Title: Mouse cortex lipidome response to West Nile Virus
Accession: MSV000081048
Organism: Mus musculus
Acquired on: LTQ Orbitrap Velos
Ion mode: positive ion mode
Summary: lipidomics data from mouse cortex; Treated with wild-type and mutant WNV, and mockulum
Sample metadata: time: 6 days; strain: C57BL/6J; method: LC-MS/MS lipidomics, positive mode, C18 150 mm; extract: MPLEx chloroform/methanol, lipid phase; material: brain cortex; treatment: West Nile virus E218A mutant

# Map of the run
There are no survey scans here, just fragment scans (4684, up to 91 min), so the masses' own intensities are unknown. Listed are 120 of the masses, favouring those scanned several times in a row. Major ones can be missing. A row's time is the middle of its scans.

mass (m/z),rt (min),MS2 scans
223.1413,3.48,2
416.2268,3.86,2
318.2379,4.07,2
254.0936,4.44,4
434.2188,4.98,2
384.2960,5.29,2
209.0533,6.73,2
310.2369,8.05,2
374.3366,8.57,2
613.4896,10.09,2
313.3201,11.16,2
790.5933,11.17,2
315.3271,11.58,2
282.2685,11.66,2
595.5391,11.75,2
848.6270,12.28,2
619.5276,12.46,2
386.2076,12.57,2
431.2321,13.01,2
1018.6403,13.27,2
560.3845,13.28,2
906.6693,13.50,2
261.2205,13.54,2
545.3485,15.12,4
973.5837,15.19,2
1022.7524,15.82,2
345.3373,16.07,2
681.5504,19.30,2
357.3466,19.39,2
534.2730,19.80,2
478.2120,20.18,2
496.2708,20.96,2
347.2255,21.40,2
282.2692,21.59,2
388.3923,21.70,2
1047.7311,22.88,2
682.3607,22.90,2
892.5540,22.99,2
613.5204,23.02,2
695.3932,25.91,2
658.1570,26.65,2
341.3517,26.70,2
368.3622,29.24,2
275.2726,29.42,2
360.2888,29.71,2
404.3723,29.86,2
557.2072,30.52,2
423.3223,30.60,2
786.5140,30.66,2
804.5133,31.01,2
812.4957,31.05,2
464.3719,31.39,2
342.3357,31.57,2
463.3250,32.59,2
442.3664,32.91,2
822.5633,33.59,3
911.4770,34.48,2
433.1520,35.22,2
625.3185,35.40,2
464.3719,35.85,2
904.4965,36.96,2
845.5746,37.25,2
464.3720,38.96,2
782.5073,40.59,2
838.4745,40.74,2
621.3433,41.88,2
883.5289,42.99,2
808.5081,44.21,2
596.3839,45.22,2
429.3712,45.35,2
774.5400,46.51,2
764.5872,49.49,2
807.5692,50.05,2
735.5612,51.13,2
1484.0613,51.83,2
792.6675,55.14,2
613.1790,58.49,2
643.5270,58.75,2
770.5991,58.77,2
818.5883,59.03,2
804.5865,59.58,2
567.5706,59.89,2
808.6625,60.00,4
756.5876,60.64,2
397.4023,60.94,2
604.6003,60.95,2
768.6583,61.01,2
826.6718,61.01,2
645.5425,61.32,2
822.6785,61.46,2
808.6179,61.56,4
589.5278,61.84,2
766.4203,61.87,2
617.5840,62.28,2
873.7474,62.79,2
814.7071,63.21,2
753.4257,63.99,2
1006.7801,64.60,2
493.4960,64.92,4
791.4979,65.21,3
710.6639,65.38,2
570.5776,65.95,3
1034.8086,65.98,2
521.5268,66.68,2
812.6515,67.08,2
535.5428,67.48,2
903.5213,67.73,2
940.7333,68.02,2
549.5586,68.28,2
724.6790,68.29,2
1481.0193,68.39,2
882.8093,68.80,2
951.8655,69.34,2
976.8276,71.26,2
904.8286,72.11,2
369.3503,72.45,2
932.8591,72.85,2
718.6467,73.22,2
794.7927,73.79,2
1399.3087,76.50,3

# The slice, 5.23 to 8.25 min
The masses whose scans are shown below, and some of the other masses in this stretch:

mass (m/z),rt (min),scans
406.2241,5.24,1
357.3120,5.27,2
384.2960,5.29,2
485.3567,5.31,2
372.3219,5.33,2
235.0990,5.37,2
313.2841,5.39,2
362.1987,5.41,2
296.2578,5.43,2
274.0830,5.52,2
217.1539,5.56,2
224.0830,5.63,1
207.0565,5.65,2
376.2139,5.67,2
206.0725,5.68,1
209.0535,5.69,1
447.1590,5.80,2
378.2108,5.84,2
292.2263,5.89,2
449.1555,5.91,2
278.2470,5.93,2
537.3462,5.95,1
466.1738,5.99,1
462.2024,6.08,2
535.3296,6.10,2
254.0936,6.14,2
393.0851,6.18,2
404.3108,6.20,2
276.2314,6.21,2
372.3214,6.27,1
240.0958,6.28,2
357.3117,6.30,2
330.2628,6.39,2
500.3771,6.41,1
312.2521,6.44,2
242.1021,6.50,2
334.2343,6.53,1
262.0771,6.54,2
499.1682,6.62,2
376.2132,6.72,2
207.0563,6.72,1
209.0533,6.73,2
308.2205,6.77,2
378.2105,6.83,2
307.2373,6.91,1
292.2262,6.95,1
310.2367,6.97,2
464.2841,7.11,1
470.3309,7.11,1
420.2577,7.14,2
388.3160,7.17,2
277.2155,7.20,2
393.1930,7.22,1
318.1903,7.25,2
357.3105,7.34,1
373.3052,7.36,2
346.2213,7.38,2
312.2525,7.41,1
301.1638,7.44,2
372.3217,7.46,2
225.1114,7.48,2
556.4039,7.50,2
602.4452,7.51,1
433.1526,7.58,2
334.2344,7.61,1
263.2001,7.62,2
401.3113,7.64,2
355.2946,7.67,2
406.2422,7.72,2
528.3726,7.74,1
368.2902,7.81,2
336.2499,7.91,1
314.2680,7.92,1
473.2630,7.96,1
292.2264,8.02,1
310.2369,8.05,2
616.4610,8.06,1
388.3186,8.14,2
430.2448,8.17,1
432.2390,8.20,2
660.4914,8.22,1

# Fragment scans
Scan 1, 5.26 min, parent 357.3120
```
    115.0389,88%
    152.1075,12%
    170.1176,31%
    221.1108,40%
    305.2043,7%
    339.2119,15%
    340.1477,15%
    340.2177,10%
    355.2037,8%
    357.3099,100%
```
By mass alone: 170.1176 C9H16NO2+, 152.1075 C9H14NO+, 115.0389 C5H7O3+.

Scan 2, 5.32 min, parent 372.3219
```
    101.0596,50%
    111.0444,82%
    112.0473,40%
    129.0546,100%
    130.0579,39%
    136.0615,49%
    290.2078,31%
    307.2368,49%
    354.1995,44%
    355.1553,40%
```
By mass alone: 129.0546 C6H9O3+, 111.0444 C6H7O2+, 101.0596 C5H9O2+.

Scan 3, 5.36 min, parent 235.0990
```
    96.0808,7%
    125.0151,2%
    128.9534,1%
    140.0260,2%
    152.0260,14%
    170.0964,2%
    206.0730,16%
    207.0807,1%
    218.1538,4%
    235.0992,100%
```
Level 4: C13H15ClN2 | [M+H]+.
Peak formulas, by exact mass: 235.0992 = C13H16ClN2+ (precursor); 206.0730 = C12H13ClN+ (CH3N lost); 170.0964 = C12H12N+ (CH4ClN lost); 152.0260 = C8H7ClN+ (C5H9N lost); 140.0260 = C7H7ClN+ (C6H9N lost); 125.0151 = C7H6Cl+; 96.0808 = C6H10N+

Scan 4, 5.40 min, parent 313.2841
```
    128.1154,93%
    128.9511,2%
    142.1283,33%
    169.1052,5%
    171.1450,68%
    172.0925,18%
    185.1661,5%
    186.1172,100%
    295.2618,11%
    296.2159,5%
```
Tentative composition C18H37N2O2+. A better scan would help confirm this. Some main peaks are unassigned, so the spectrum may be mixed.

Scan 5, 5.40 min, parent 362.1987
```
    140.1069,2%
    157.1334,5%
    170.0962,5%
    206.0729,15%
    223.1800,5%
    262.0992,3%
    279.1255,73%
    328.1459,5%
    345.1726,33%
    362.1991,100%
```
Losses from the precursor: NH3 to 345.1726. By mass alone: 170.0962 C12H12N+, 157.1334 C8H17N2O+. Ranked ion formulas (unconfirmed): C20H29ClN3O+, score 0.47.

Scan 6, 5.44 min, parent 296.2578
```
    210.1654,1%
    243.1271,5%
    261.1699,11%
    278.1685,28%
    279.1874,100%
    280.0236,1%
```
Tentative composition C18H34NO2+. Some main peaks are unassigned, so the spectrum may be mixed.

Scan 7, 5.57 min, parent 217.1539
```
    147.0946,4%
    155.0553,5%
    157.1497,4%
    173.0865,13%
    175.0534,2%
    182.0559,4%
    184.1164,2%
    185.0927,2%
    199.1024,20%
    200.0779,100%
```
Tentative composition C10H21N2O3+. A better scan would help confirm this. Some main peaks are unassigned, so the spectrum may be mixed.

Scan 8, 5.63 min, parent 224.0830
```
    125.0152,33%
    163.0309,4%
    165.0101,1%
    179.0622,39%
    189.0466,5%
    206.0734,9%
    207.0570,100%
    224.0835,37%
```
Tentative: Norketamine (C12H14ClNO, [M+H]+), NC1(c2ccccc2Cl)CCCCC1=O, or a close isomer. (Benzene and substituted derivatives).
Peak formulas, by exact mass: 224.0835 = C12H15ClNO+ (precursor); 207.0570 = C12H12ClO+ (NH3 lost); 206.0734 = C12H13ClN+ (H2O lost); 189.0466 = C12H10Cl+ (H2O + NH3 lost); 179.0622 = C11H12Cl+ (CH3NO lost); 165.0101 = C9H6ClO+ (C3H9N lost); 163.0309 = C10H8Cl+ (C2H7NO lost); 125.0152 = C7H6Cl+ (C5H9NO lost)

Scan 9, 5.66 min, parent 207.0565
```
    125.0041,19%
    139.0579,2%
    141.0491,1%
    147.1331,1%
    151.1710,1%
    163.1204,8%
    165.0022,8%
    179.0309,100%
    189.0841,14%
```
Elutes with scan 8, and together they fit one molecule, C12H14ClNO, as [M+H]+ there and [M+H-NH3]+ here. So this ion is probably C12H12ClO+.

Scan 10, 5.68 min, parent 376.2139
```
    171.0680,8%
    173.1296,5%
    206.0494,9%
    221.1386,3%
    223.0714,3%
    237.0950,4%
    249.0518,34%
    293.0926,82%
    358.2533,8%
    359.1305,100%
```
Tentative composition C21H31ClN3O+. A better scan would help confirm this. Some main peaks are unassigned, so the spectrum may be mixed.

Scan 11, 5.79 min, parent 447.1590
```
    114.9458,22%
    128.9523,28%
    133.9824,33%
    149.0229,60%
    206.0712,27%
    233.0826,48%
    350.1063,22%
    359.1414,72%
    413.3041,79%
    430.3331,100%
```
Tentative composition C24H29Cl2N2O2+. Another ion of the same compound would help confirm this.

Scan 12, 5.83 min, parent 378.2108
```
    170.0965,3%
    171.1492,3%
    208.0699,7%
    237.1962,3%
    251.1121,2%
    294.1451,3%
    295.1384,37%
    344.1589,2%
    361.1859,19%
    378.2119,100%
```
Losses from the precursor: NH3 to 361.1859. By mass alone: 171.1492 C9H19N2O+, 170.0965 C12H12N+. Ranked ion formulas (unconfirmed): C16H29N5NaO4+, score 0.10.

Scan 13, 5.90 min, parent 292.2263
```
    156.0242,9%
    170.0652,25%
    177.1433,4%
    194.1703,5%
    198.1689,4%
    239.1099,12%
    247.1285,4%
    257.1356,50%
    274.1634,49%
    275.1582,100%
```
Tentative composition C18H30NO2+. A better scan would help confirm this. Some main peaks are unassigned, so the spectrum may be mixed.

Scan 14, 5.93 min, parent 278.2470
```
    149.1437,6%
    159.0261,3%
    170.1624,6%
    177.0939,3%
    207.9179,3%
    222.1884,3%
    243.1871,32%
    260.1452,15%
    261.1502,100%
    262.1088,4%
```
The ion is C18H32NO+. A better scan would help confirm this. Some main peaks are unassigned, so the spectrum may be mixed.

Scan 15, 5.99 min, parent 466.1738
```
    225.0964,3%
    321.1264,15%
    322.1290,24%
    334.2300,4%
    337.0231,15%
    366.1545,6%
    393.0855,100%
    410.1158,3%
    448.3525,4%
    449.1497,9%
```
Unknown.

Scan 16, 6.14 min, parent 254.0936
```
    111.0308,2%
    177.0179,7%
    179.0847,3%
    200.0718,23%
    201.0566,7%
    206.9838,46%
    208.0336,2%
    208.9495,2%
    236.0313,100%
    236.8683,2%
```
The ion is C13H17ClNO2+. A better scan would help confirm this. Some main peaks are unassigned, so the spectrum may be mixed.

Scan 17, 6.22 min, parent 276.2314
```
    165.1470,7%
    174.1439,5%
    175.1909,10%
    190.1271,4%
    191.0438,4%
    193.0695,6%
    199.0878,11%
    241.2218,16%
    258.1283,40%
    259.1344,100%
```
The ion is C18H30NO+. A better scan would help confirm this. Some main peaks are unassigned, so the spectrum may be mixed.

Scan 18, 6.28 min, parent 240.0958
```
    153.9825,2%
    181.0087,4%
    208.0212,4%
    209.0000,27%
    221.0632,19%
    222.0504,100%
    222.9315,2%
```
Tentative composition C13H17ClNO+. The selected precursor is its M+2 isotope peak.

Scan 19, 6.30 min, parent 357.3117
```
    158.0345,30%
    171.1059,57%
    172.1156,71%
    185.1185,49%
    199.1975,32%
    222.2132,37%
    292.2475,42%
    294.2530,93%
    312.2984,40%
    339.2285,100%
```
Tentative composition C20H41N2O3+. A better scan would help confirm this. Some main peaks are unassigned, so the spectrum may be mixed.

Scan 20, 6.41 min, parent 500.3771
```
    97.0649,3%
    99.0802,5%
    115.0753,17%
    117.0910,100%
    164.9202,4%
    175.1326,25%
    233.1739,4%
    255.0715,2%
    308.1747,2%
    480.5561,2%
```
Likely PPG (8), CC(O)COC(C)COC(C)COC(C)COC(C)COC(C)COC(C)COC(C)CO (C24H50O9, [M+NH4]+). Estimated probability 0.75. Class: Organooxygen compounds.
Chance of each structure for C24H50O9 [M+NH4]+: PPG (8), CC(O)COC(C)COC(C)COC(C)COC(C)COC(C)COC(C)COC(C)CO (75%); OCCCOCCCOCCCOCCCOCCCOCCCOCCCOCCCO (5%); CC(O)COC(C)COC(C)COC(C)COCC(C)OCC(C)OCC(C)OCC(C)O (4%); not listed (16%)
Peak formulas, by exact mass: 175.1326 = C9H19O3+; 117.0910 = C6H13O2+; 115.0753 = C6H11O2+; 99.0802 = C6H11O+

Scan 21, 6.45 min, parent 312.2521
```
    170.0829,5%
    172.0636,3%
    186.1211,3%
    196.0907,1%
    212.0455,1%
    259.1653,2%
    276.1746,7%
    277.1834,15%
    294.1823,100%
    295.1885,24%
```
The ion is C18H34NO3+. A better scan would help confirm this. Some main peaks are unassigned, so the spectrum may be mixed.

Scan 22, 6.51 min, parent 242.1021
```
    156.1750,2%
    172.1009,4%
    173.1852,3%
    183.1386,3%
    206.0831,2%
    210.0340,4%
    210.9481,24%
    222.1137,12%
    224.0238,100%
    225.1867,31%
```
Tentative composition C11H16NO5+. A better scan would help confirm this. Some main peaks are unassigned, so the spectrum may be mixed.

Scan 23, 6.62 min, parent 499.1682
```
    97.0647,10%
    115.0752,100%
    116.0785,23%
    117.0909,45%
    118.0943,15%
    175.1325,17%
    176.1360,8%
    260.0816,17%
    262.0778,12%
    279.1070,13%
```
By mass alone: 117.0909 C6H13O2+, 115.0752 C6H11O2+, 97.0647 C6H9O+.

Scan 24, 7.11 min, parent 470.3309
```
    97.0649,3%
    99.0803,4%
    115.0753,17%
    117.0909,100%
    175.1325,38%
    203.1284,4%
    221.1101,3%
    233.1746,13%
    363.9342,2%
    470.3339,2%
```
Ranked ion formulas (unconfirmed): C22H48NO9+, score 0.74. Top candidate: [M+NH4]+ of C22H44O9. Under C22H48NO9+: peaks explained: 233.1746 C12H25O4+, 175.1325 C9H19O3+, 117.0909 C6H13O2+, 115.0753 C6H11O2+.

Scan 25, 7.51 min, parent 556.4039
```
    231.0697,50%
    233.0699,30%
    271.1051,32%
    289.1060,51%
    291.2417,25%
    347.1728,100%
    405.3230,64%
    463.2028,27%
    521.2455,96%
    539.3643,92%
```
The ion is C27H58NO10+. A better scan would help confirm this.

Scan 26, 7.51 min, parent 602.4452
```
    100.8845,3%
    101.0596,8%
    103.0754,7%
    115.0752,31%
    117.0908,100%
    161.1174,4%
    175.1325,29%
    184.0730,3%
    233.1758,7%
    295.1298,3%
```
Likely formula C29H60O11 ([M+NH4]+, ion C29H64NO11+). Estimated probability 0.89.
Chance of each structure for C29H60O11 [M+NH4]+: CC(O)COC(C)COC(C)COC(C)COC(C)COC(C)COC(C)COC(C)COC(C)COCCO (in silico) (13%); CC(CO)OCC(C)OCC(C)OCC(C)OCC(C)OCC(C)OCC(C)OCC(C)OCC(C)OCCO (in silico) (7%); CCOCC(O)COC(C)COC(C)COC(C)COC(C)COC(C)COC(C)COC(C)COC(C)CO (6%); not listed (74%)
Peak formulas, by exact mass: 233.1758 = C12H25O4+; 175.1325 = C9H19O3+; 161.1174 = C8H17O3+; 117.0908 = C6H13O2+; 115.0752 = C6H11O2+; 103.0754 = C5H11O2+; 101.0596 = C5H9O2+

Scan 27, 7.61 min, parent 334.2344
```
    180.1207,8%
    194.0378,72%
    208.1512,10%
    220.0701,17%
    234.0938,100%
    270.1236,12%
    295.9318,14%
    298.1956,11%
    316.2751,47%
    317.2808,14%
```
The ion is C18H33NNaO3+. Another ion of the same compound would help confirm this.

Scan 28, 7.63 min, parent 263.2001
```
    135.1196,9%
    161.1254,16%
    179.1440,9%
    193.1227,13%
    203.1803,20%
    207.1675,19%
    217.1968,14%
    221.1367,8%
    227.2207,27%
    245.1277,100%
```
The ion is C17H27O2+. A better scan would help confirm this. Some main peaks are unassigned, so the spectrum may be mixed.

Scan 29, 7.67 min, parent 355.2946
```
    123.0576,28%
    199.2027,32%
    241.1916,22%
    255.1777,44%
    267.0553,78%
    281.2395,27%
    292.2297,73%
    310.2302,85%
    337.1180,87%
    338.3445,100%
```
Likely siloxane background ion. A better scan would help confirm this. Estimated probability 0.93.

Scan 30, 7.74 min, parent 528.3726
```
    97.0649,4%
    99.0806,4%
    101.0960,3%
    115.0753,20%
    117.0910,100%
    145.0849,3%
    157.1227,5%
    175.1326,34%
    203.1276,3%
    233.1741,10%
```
Ranked ion formulas (unconfirmed): C25H54NO10+, score 0.79. Top candidate: [M+NH4]+ of C25H50O10. Under C25H54NO10+: assigned ions: 233.1741 C12H25O4+, 175.1326 C9H19O3+, 157.1227 C9H17O2+, 117.0910 C6H13O2+, 115.0753 C6H11O2+, 99.0806 C6H11O+.

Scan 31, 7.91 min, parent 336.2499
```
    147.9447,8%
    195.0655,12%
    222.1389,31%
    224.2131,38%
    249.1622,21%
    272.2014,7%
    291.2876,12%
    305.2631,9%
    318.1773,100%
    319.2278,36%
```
The ion is C18H35NNaO3+. Another ion of the same compound would help confirm this.

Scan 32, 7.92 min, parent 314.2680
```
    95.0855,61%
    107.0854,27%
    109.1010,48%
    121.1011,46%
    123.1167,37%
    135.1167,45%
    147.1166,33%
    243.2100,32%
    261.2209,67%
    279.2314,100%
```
Likely formula C18H32O3 ([M+NH4]+, ion C18H36NO3+). Estimated probability 0.93.
Peak formulas, by exact mass: 279.2314 = C18H31O2+ (H2O + NH3 lost); 261.2209 = C18H29O+ (2 H2O + NH3 lost); 243.2100 = C18H27+; 147.1166 = C11H15+; 135.1167 = C10H15+; 123.1167 = C9H15+; 121.1011 = C9H13+; 109.1010 = C8H13+; 107.0854 = C8H11+; 95.0855 = C7H11+

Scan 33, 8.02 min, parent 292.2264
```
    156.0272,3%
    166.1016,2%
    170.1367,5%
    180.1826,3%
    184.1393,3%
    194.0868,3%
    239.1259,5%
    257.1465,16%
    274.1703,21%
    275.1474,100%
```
Tentative composition C18H30NO2+. A better scan would help confirm this. Some main peaks are unassigned, so the spectrum may be mixed.

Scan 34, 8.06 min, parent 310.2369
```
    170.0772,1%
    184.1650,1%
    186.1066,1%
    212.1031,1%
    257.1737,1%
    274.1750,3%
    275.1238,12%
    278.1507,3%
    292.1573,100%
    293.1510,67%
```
The ion is C18H32NO3+. A better scan would help confirm this. Some main peaks are unassigned, so the spectrum may be mixed.

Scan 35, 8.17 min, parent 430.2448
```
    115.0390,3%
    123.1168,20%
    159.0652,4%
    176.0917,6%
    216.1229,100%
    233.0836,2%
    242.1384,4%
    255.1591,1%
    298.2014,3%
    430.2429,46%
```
Likely COC(=O)CCC(=O)OCCN1C(C)(C)CC(OC(=O)CCC(=O)OC)CC1(C)C (C21H35NO8, [M+H]+). Estimated probability 0.76. Class: Carboxylic acids and derivatives.
Chance of each structure for C21H35NO8 [M+H]+: COC(=O)CCC(=O)OCCN1C(C)(C)CC(OC(=O)CCC(=O)OC)CC1(C)C (76%); not listed (24%)
Peak formulas, by exact mass: 430.2429 = C21H36NO8+ (precursor); 242.1384 = C12H20NO4+; 216.1229 = C10H18NO4+; 176.0917 = C7H14NO4+; 159.0652 = C7H11O4+ (piece *CCOC(=O)CCC(=O)OC); 123.1168 = C9H15+

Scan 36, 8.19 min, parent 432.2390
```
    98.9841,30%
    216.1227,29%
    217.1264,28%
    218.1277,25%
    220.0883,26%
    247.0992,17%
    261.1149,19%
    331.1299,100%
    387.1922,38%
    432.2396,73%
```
Tentative composition C24H34NO6+. A better scan would help confirm this. Some main peaks are unassigned, so the spectrum may be mixed.

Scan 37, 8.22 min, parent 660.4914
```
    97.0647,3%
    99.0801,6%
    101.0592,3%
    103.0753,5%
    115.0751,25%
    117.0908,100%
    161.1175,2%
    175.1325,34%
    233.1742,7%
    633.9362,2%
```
Likely formula C32H66O12 ([M+NH4]+, ion C32H70NO12+). Estimated probability 0.94.
Chance of each structure for C32H66O12 [M+NH4]+: CC(O)COC(C)COC(C)COC(C)COC(C)COC(C)COC(C)COC(C)COC(C)COC(C)COCCO (in silico) (8%); CC(CO)OCC(C)OCC(C)OCC(C)OCC(C)OCC(C)OCC(C)OCC(C)OCC(C)OCC(C)OCCO (in silico) (6%); CCOCC(O)COC(C)COC(C)COC(C)COC(C)COC(C)COC(C)COC(C)COC(C)COC(C)CO (4%); not listed (82%)
Peak formulas, by exact mass: 233.1742 = C12H25O4+; 175.1325 = C9H19O3+; 117.0908 = C6H13O2+; 115.0751 = C6H11O2+; 103.0753 = C5H11O2+; 99.0801 = C6H11O+

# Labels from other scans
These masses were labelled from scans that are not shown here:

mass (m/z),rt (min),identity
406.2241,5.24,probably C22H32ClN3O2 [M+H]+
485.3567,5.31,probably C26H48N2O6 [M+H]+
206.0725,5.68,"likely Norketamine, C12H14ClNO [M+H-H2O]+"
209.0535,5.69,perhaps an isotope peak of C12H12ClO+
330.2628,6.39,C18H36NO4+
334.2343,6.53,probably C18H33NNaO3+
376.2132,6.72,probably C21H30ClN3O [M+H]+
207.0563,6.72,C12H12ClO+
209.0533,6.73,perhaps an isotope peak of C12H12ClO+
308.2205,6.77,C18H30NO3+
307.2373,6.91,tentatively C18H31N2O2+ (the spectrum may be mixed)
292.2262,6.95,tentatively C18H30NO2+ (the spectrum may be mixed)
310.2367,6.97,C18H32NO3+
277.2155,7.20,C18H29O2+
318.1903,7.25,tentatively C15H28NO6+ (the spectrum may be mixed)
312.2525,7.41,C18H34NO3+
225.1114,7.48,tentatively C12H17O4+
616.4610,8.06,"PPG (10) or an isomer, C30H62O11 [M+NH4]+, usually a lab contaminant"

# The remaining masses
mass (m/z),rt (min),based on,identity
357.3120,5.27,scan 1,unknown
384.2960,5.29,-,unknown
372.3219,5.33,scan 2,unknown
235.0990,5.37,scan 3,probably C13H15ClN2 [M+H]+
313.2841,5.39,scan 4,tentatively C18H37N2O2+ (the spectrum may be mixed)
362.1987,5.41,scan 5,unknown
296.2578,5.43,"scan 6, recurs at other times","tentatively C18H34NO2+ (the spectrum may be mixed) (perhaps background, or a peak's tail)"
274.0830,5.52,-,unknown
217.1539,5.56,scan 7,tentatively C10H21N2O3+ (the spectrum may be mixed)
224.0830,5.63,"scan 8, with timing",probably [M+H]+ of the molecule that gives 206.0725 (likely Norketamine)
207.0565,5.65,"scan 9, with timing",probably [M+H-NH3]+ of the molecule that gives 206.0725 (likely Norketamine)
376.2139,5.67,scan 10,tentatively C21H31ClN3O+ (the spectrum may be mixed)
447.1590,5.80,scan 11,tentatively C24H29Cl2N2O2+
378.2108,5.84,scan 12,unknown
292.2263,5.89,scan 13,tentatively C18H30NO2+ (the spectrum may be mixed)
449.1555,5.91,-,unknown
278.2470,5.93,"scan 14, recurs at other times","probably C18H32NO+ (the spectrum may be mixed) (perhaps background, or a peak's tail)"
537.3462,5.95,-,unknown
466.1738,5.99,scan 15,unknown
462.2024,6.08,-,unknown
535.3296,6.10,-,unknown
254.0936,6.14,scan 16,probably C13H17ClNO2+ (the spectrum may be mixed)
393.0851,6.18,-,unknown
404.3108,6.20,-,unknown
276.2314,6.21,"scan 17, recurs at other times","probably C18H30NO+ (the spectrum may be mixed) (perhaps background, or a peak's tail)"
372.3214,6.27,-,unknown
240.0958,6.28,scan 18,perhaps an isotope peak of C13H17ClNO+
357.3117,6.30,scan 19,tentatively C20H41N2O3+ (the spectrum may be mixed)
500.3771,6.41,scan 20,"likely PPG (8), C24H50O9 [M+NH4]+, usually a lab contaminant"
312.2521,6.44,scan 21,probably C18H34NO3+ (the spectrum may be mixed)
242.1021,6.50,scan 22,tentatively C11H16NO5+ (the spectrum may be mixed)
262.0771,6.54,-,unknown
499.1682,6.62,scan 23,unknown
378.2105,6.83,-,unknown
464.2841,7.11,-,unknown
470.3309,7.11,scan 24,unknown
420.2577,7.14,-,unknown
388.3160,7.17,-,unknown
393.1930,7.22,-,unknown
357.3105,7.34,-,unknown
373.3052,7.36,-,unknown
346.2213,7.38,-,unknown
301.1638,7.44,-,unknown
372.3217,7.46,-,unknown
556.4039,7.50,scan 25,probably C27H58NO10+
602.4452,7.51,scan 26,probably C29H60O11 [M+NH4]+
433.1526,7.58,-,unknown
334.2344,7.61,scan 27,probably C18H33NNaO3+
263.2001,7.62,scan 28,probably C17H27O2+ (the spectrum may be mixed)
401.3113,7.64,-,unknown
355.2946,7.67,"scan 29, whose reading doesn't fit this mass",unknown
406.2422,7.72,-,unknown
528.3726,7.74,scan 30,unknown
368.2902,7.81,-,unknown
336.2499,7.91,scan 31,probably C18H35NNaO3+
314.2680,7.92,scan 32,probably C18H32O3 [M+NH4]+
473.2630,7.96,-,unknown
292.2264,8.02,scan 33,tentatively C18H30NO2+ (the spectrum may be mixed)
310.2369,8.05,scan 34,probably C18H32NO3+ (the spectrum may be mixed)
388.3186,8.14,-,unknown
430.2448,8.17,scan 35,"likely COC(=O)CCC(=O)OCCN1C(C)(C)CC(OC(=O)CCC(=O)OC)CC1(C)C, C21H35NO8 [M+H]+, usually a lab contaminant"
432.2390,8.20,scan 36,tentatively C24H34NO6+ (the spectrum may be mixed)
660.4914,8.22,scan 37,probably C32H66O12 [M+NH4]+

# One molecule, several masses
- At 5.68 min, 3 masses probably come from one molecule, likely Norketamine (C12H14ClNO): 206.0725 [M+H-H2O]+, 224.0830 [M+H]+ and 207.0565 [M+H-NH3]+.